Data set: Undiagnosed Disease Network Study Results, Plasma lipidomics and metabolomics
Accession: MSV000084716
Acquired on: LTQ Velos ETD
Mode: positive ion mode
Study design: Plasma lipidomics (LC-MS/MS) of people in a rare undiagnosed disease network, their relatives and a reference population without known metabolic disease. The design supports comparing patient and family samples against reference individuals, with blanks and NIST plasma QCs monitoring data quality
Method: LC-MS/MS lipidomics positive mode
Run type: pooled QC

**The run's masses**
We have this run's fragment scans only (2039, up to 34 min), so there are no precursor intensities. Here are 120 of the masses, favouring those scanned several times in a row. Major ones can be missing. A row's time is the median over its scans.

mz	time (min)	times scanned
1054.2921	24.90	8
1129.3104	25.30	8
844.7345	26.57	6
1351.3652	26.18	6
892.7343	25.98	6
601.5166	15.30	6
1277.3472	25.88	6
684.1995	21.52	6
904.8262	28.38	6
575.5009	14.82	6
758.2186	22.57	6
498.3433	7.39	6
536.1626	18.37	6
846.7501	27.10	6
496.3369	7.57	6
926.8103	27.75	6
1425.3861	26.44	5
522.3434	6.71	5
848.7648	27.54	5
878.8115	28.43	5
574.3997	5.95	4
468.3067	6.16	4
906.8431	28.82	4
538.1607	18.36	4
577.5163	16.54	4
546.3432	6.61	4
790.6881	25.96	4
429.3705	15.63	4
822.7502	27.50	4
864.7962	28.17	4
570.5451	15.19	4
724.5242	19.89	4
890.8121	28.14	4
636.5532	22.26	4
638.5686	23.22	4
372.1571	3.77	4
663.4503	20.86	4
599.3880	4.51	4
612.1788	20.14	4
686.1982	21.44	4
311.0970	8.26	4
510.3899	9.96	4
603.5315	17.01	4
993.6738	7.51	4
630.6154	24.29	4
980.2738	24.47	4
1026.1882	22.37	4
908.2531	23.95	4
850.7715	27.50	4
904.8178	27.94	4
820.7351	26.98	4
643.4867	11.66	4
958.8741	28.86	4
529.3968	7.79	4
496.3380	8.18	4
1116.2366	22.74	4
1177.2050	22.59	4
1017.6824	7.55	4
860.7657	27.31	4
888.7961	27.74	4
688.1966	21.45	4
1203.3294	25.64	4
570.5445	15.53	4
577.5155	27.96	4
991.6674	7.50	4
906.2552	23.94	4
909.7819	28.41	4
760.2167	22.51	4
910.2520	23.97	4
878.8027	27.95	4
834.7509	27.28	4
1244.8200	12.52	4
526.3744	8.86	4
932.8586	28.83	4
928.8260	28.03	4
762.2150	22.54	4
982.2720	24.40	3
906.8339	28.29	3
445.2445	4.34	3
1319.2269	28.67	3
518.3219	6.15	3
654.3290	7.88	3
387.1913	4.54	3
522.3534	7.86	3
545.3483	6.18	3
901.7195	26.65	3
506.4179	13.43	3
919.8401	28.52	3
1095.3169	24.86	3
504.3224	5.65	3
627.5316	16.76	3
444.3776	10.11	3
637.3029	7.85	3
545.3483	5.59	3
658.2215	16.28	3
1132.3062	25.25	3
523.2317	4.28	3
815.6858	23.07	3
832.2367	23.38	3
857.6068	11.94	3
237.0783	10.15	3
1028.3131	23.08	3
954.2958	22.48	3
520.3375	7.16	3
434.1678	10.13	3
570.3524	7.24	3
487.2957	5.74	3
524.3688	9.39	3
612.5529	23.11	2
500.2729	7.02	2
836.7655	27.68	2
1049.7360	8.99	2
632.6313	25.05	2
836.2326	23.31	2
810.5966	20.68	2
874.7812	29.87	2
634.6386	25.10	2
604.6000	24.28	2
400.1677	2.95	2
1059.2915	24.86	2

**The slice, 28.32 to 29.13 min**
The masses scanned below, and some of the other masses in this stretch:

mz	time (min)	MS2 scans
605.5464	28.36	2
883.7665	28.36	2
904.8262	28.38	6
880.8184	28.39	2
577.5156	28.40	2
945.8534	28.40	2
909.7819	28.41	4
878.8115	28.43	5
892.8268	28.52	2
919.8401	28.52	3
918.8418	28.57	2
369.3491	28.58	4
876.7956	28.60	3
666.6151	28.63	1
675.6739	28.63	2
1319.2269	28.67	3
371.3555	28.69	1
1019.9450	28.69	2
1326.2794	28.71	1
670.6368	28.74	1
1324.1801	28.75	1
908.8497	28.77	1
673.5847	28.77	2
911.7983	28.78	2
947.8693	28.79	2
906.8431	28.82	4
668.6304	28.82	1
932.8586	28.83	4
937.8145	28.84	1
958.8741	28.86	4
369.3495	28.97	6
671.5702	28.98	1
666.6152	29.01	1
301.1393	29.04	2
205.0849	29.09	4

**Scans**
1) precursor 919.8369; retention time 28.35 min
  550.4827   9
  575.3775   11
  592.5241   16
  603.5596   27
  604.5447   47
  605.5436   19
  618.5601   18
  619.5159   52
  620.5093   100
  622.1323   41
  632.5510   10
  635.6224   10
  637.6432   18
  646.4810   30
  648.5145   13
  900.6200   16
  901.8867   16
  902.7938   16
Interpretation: Ion formula probably C57H111N2O6+. Another ion of the same compound would help confirm this.

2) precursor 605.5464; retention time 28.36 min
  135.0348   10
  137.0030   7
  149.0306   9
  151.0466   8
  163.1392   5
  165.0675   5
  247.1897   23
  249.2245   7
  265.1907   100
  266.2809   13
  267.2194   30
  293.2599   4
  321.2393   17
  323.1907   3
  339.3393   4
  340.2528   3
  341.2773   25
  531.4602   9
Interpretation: The ion is C39H73O4+. This scan alone may not settle the call.

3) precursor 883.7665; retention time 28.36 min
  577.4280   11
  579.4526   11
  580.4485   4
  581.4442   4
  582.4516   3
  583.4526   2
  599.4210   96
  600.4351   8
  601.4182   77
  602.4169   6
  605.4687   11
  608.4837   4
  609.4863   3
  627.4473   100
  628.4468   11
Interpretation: The ion is C55H104NaO6+. This scan alone may not settle the call. Much of the strong signal is not assigned to this ion.

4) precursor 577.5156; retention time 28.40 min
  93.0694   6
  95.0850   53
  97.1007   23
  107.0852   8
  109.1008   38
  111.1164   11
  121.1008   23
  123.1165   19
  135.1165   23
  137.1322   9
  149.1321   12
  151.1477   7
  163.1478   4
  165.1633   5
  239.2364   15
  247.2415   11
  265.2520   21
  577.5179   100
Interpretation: The ion is C37H69O4+. Estimated probability 1.00. Likely class: Glycerolipids.
Peak assignments:
577.5179: C37H69O4+ (precursor)
265.2520: C18H33O+
247.2415: C18H31+
239.2364: C16H31O+
165.1633: C12H21+
163.1478: C12H19+
151.1477: C11H19+
149.1321: C11H17+
137.1322: C10H17+
135.1165: C10H15+
123.1165: C9H15+
121.1008: C9H13+
111.1164: C8H15+
109.1008: C8H13+
107.0852: C8H11+
97.1007: C7H13+
95.0850: C7H11+
93.0694: C7H9+

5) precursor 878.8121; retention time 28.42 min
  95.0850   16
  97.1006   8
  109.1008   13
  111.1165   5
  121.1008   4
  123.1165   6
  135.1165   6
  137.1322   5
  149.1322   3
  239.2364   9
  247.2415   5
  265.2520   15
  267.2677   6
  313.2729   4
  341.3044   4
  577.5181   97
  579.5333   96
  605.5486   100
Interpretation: triacylglycerol; TG 52:1; C55H104O6; [M+NH4]+.
Peak assignments:
605.5486: C39H73O4+
579.5333: C37H71O4+
577.5181: C37H69O4+
267.2677: C18H35O+
265.2520: C18H33O+
247.2415: C18H31+
239.2364: C16H31O+
137.1322: C10H17+
135.1165: C10H15+
123.1165: C9H15+
121.1008: C9H13+
111.1165: C8H15+
109.1008: C8H13+
97.1006: C7H13+
95.0850: C7H11+

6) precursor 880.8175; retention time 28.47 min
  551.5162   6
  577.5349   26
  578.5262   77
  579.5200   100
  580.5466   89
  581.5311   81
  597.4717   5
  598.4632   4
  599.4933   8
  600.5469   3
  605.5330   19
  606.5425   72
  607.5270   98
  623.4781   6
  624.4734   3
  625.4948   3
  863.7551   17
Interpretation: Ion formula probably C55H108NO6+. The selected precursor is its M+2 isotope peak. Estimated probability 0.77.

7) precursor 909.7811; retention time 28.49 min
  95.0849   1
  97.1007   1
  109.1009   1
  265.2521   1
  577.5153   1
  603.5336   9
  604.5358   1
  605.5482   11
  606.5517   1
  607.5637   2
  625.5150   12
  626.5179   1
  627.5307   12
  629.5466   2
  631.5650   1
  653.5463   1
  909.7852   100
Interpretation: C57H106NaO6+; most likely C57H106O6 as [M+Na]+. No structure assigned. Estimated probability 0.99. Likely class: Glycerolipids.
Peak assignments:
909.7852: C57H106NaO6+ (precursor)
653.5463: C41H74NaO4+
631.5650: C41H75O4+
625.5150: C39H70NaO4+
603.5336: C39H71O4+
265.2521: C18H33O+
109.1009: C8H13+
97.1007: C7H13+
95.0849: C7H11+

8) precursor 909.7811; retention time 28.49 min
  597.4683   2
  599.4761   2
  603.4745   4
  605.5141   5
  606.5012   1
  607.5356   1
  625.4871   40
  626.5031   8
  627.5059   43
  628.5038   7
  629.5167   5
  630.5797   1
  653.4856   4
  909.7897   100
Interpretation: The ion is C57H106NaO6+. This scan alone may not settle the call.

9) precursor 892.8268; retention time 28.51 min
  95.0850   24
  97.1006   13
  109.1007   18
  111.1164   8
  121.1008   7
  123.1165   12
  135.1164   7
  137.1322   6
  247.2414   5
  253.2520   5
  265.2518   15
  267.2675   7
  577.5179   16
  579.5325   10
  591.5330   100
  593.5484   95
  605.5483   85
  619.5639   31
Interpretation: triacylglycerol; TG 53:1; C56H106O6; [M+NH4]+. Only the total of carbons and double bonds is known.
Peak assignments:
619.5639: C40H75O4+
605.5483: C39H73O4+
593.5484: C38H73O4+
591.5330: C38H71O4+
579.5325: C37H71O4+
577.5179: C37H69O4+
267.2675: C18H35O+
265.2518: C18H33O+
253.2520: C17H33O+
247.2414: C18H31+
137.1322: C10H17+
135.1164: C10H15+
123.1165: C9H15+
121.1008: C9H13+
111.1164: C8H15+
109.1007: C8H13+
97.1006: C7H13+
95.0850: C7H11+

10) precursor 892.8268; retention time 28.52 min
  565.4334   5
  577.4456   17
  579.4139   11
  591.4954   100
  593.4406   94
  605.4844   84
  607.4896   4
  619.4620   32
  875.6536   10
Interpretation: The ion is C56H110NO6+. This scan alone may not settle the call. Much of the strong signal is not assigned to this ion.

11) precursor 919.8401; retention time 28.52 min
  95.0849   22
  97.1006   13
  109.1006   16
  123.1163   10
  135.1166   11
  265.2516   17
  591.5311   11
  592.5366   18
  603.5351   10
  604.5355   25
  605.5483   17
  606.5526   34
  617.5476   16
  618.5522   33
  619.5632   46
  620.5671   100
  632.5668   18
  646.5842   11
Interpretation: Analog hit: TG 53:2 | [M+NH4]+ | delta +29.0265 | +CH3N. Ion C57H111N2O6+, neutral C57H107NO6. The formula is firmer than the structure.
Peak assignments:
617.5476: C40H73O4+
605.5483: C39H73O4+
603.5351: C39H71O4+
265.2516: C18H33O+
135.1166: C10H15+
123.1163: C9H15+
109.1006: C8H13+
97.1006: C7H13+
95.0849: C7H11+

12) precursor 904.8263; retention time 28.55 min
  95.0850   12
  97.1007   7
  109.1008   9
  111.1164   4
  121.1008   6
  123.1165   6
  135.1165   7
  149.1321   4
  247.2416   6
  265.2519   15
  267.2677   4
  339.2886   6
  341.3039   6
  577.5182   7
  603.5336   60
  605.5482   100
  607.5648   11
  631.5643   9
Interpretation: Elutes with scan 7, and together they fit one molecule, C57H106O6, as [M+Na]+ there and [M+NH4]+ here. [M+NH4]+ of TG 54:2, C57H106O6 (rule-based lipid annotation). Only the total of carbons and double bonds is known.
Peak assignments:
631.5643: C41H75O4+
607.5648: C39H75O4+
605.5482: C39H73O4+
603.5336: C39H71O4+
577.5182: C37H69O4+
341.3039: C21H41O3+
339.2886: C21H39O3+
267.2677: C18H35O+
265.2519: C18H33O+
247.2416: C18H31+
135.1165: C10H15+
123.1165: C9H15+
121.1008: C9H13+
109.1008: C8H13+
97.1007: C7H13+
95.0850: C7H11+

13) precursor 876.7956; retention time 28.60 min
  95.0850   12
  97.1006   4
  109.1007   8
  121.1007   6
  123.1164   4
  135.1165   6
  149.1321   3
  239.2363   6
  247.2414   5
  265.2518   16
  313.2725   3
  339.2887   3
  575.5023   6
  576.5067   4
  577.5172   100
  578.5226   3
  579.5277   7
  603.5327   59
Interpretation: [M+NH4]+ of TG 52:2, C55H102O6 (rule-based lipid annotation).
Peak assignments:
603.5327: C39H71O4+
577.5172: C37H69O4+
575.5023: C37H67O4+
265.2518: C18H33O+
247.2414: C18H31+
239.2363: C16H31O+
135.1165: C10H15+
123.1164: C9H15+
121.1007: C9H13+
109.1007: C8H13+
97.1006: C7H13+
95.0850: C7H11+

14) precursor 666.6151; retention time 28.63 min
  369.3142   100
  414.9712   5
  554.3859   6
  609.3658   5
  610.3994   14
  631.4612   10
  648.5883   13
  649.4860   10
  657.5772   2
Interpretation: A weak lead: CE 18:2, C45H76O2, [M+NH4]+. This scan alone may not settle the call. Estimated probability 0.54.
Peak assignments:
369.3142: C26H41O+

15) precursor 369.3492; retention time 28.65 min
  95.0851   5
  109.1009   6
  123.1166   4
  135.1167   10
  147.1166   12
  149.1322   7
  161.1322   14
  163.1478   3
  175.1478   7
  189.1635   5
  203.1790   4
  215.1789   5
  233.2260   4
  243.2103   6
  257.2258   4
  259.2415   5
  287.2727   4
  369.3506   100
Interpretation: The ion is C27H45+. Estimated probability 1.00. Likely class: Steroids and steroid derivatives.
Peak assignments:
369.3506: C27H45+ (precursor)
287.2727: C21H35+ (loss of C6H10)
259.2415: C19H31+ (loss of C8H14)
257.2258: C19H29+ (loss of C8H16)
243.2103: C18H27+ (loss of C9H18)
233.2260: C17H29+ (loss of C10H16)
215.1789: C16H23+ (loss of C11H22)
203.1790: C15H23+ (loss of C12H22)
189.1635: C14H21+ (loss of C13H24)
175.1478: C13H19+ (loss of C14H26)
163.1478: C12H19+
161.1322: C12H17+
149.1322: C11H17+
147.1166: C11H15+
135.1167: C10H15+
123.1166: C9H15+
109.1009: C8H13+
95.0851: C7H11+

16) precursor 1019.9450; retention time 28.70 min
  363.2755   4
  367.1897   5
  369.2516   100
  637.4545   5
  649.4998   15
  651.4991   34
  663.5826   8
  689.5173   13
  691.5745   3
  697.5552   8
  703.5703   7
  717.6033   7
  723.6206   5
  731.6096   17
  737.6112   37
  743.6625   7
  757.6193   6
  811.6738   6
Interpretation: Ion formula probably C72H123O2+. This scan alone may not settle the call. Much of the strong signal is not assigned to this ion.

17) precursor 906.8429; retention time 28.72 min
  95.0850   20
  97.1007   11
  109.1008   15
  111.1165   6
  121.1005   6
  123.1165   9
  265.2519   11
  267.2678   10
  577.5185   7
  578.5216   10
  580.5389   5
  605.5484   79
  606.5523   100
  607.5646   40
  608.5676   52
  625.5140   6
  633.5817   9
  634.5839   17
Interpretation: [M+NH4]+ of TG 54:1, C57H108O6 (rule-based lipid annotation). Only the total of carbons and double bonds is known.
Peak assignments:
633.5817: C41H77O4+
607.5646: C39H75O4+
605.5484: C39H73O4+
577.5185: C37H69O4+
267.2678: C18H35O+
265.2519: C18H33O+
123.1165: C9H15+
121.1005: C9H13+
111.1165: C8H15+
109.1008: C8H13+
97.1007: C7H13+
95.0850: C7H11+

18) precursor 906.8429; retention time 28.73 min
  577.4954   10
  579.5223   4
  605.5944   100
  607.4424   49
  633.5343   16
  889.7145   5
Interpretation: Ion formula probably C57H112NO6+. This scan alone may not settle the call.

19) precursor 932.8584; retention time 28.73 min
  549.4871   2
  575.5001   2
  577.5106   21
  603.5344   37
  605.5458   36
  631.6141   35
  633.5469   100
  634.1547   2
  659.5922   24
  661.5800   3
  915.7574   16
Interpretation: triacylglycerol; TG 56:2; C59H110O6; [M+NH4]+.
Peak assignments:
659.5922: C43H79O4+
605.5458: C39H73O4+
603.5344: C39H71O4+

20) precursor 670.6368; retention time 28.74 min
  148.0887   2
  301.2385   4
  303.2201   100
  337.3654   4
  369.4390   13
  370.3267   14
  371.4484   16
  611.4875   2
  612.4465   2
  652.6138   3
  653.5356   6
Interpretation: Ion formula probably C45H82NO2+. The selected precursor is its M+2 isotope peak.

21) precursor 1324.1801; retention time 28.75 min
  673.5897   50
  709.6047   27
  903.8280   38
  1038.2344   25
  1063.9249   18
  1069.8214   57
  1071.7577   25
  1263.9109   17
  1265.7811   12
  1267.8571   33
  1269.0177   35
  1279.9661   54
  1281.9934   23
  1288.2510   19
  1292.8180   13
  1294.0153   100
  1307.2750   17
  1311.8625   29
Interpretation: Ion formula probably C90H156NaO4+. Another ion of the same compound would help confirm this.

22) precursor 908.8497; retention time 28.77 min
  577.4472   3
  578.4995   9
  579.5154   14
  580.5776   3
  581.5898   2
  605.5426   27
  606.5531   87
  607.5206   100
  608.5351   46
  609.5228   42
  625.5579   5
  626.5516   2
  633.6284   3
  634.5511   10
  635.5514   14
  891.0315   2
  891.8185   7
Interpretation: The ion is C57H112NO6+. The selected precursor is its M+2 isotope peak.

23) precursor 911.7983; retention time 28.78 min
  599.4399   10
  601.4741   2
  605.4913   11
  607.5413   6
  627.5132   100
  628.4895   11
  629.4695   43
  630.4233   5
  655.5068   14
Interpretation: Appears at about the same time as scan 17, and together they fit one molecule, C57H108O6, as [M+NH4]+ there and [M+Na]+ here. The ion is then C57H108NaO6+.

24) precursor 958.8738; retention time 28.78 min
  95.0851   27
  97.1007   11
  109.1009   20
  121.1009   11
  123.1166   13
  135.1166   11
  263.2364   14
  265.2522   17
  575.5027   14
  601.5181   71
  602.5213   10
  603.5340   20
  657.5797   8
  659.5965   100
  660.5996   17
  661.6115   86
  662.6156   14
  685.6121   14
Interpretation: Lipid: TG 58:3 (C61H112O6, [M+NH4]+).
Peak assignments:
685.6121: C45H81O4+
661.6115: C43H81O4+
659.5965: C43H79O4+
657.5797: C43H77O4+
603.5340: C39H71O4+
601.5181: C39H69O4+
575.5027: C37H67O4+
265.2522: C18H33O+
263.2364: C18H31O+
135.1166: C10H15+
123.1166: C9H15+
121.1009: C9H13+
109.1009: C8H13+
97.1007: C7H13+
95.0851: C7H11+

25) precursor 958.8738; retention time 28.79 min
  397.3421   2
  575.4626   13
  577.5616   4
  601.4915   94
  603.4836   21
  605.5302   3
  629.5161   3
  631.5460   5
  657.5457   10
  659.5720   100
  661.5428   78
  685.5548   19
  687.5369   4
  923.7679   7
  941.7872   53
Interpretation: Ion formula probably C61H116NO6+. Much of the strong signal is not assigned to this ion.

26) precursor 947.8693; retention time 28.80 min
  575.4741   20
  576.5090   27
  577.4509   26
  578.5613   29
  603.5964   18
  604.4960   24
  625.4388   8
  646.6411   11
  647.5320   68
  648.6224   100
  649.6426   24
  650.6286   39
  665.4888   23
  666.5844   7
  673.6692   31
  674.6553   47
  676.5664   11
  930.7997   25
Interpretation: Ion formula probably C59H115N2O6+. Another ion of the same compound would help confirm this.

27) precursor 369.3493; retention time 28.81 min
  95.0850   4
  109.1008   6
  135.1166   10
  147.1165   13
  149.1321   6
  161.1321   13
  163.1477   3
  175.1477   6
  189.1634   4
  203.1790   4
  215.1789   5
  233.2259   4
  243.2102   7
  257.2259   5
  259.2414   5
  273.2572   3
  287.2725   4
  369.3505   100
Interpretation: The ion is C27H45+. Estimated probability 1.00. Likely class: Steroids and steroid derivatives.
Peak assignments:
369.3505: C27H45+ (precursor)
287.2725: C21H35+ (loss of C6H10)
273.2572: C20H33+ (loss of C7H12)
259.2414: C19H31+ (loss of C8H14)
257.2259: C19H29+ (loss of C8H16)
243.2102: C18H27+ (loss of C9H18)
233.2259: C17H29+ (loss of C10H16)
215.1789: C16H23+ (loss of C11H22)
203.1790: C15H23+ (loss of C12H22)
189.1634: C14H21+ (loss of C13H24)
175.1477: C13H19+ (loss of C14H26)
163.1477: C12H19+
161.1321: C12H17+
149.1321: C11H17+
147.1165: C11H15+
135.1166: C10H15+
109.1008: C8H13+
95.0850: C7H11+

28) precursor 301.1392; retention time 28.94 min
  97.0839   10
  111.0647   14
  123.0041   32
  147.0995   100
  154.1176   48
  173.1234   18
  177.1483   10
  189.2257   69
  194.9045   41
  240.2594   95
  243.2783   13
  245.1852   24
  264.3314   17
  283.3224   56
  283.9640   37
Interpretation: Ion formula probably C16H22NaO4+. This scan alone may not settle the call.

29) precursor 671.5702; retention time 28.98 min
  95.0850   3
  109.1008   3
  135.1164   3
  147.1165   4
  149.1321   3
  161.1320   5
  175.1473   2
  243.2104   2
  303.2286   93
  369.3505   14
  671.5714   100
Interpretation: Level 3: C45H76O2 | [M+Na]+ | CE 18:2 or isomer. The chain is known only by its carbons and double bonds. Belongs to cholesteryl ester.
Peak assignments:
671.5714: C45H76NaO2+ (precursor)
369.3505: C27H45+
303.2286: C18H32NaO2+
161.1320: C12H17+

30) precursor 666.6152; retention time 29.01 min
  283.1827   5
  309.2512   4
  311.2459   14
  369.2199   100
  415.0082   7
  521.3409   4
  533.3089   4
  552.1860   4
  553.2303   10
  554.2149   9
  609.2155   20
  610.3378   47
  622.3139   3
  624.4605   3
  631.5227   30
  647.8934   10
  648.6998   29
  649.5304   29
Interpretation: Elutes with scan 29, and together they fit one molecule, C45H76O2, as [M+Na]+ there and [M+NH4]+ here. That would make the ion C45H80NO2+.

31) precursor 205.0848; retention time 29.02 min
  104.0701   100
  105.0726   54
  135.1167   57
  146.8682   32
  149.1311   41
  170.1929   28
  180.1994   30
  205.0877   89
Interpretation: The ion is C12H13O3+. This scan alone may not settle the call.

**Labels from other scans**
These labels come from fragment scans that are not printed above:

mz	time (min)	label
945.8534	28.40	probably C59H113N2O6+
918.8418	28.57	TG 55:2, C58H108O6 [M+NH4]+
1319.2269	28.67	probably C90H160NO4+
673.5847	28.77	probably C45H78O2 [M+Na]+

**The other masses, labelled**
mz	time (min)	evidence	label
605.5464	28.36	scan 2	probably C39H73O4+
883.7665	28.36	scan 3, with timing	probably [M+Na]+ of the molecule that gives 878.8115 (TG 52:1)
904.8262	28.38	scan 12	TG 54:2, C57H106O6 [M+NH4]+
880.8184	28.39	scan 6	perhaps an isotope peak of C55H108NO6+
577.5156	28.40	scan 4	C37H69O4+
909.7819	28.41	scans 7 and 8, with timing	probably [M+Na]+ of the molecule that gives 904.8262 (TG 54:2)
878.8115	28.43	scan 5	TG 52:1, C55H104O6 [M+NH4]+
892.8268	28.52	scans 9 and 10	TG 53:1, C56H106O6 [M+NH4]+
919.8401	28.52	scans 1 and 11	probably C57H107NO6 [M+NH4]+
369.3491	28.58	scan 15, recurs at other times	C27H45+ (perhaps background, or a peak's tail)
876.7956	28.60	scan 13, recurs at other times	TG 52:2, C55H102O6 [M+NH4]+ (perhaps background, or a peak's tail)
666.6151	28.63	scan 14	tentatively CE 18:2, C45H76O2 [M+NH4]+
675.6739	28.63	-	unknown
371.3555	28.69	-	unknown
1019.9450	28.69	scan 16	tentatively C72H123O2+ (the spectrum may be mixed)
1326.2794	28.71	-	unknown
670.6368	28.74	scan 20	perhaps an isotope peak of C45H82NO2+
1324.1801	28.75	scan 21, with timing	probably [2M+Na]+ of the molecule that gives 673.5847 (C45H78O2)
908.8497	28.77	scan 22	perhaps an isotope peak of C57H112NO6+
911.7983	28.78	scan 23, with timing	probably [M+Na]+ of the molecule that gives 906.8431 (TG 54:1)
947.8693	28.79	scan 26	tentatively C59H115N2O6+
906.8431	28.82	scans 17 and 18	TG 54:1, C57H108O6 [M+NH4]+
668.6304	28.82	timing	probably [M+NH4]+ of the molecule that gives 673.5847 (C45H78O2)
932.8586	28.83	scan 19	TG 56:2, C59H110O6 [M+NH4]+
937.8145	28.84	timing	probably [M+Na]+ of the molecule that gives 932.8586 (TG 56:2)
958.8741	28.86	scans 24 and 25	TG 58:3, C61H112O6 [M+NH4]+
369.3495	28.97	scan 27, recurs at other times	C27H45+ (perhaps background, or a peak's tail)
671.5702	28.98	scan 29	tentatively CE 18:2 or an isomer, C45H76O2 [M+Na]+
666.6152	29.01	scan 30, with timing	probably [M+NH4]+ of the molecule that gives 671.5702 (tentatively CE 18:2 or an isomer)
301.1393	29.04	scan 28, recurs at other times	tentatively C16H22NaO4+ (perhaps background, or a peak's tail)
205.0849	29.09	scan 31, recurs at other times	probably C12H13O3+ (perhaps background, or a peak's tail)

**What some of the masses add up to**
- At 28.38 min, 2 masses probably come from one molecule, TG 54:2 (C57H106O6): 904.8262 [M+NH4]+ and 909.7819 [M+Na]+.
- At 28.43 min, 2 masses probably come from one molecule, TG 52:1 (C55H104O6): 878.8115 [M+NH4]+ and 883.7665 [M+Na]+.
- At 28.77 min, 3 masses probably come from one molecule, C45H78O2: 673.5847 [M+Na]+, 668.6304 [M+NH4]+ and 1324.1801 [2M+Na]+.
- At 28.82 min, 2 masses probably come from one molecule, TG 54:1 (C57H108O6): 906.8431 [M+NH4]+ and 911.7983 [M+Na]+.
- At 28.83 min, 2 masses probably come from one molecule, TG 56:2 (C59H110O6): 932.8586 [M+NH4]+ and 937.8145 [M+Na]+.
- At 28.98 min, 2 masses probably come from one molecule, tentatively CE 18:2 or an isomer (C45H76O2): 671.5702 [M+Na]+ and 666.6152 [M+NH4]+.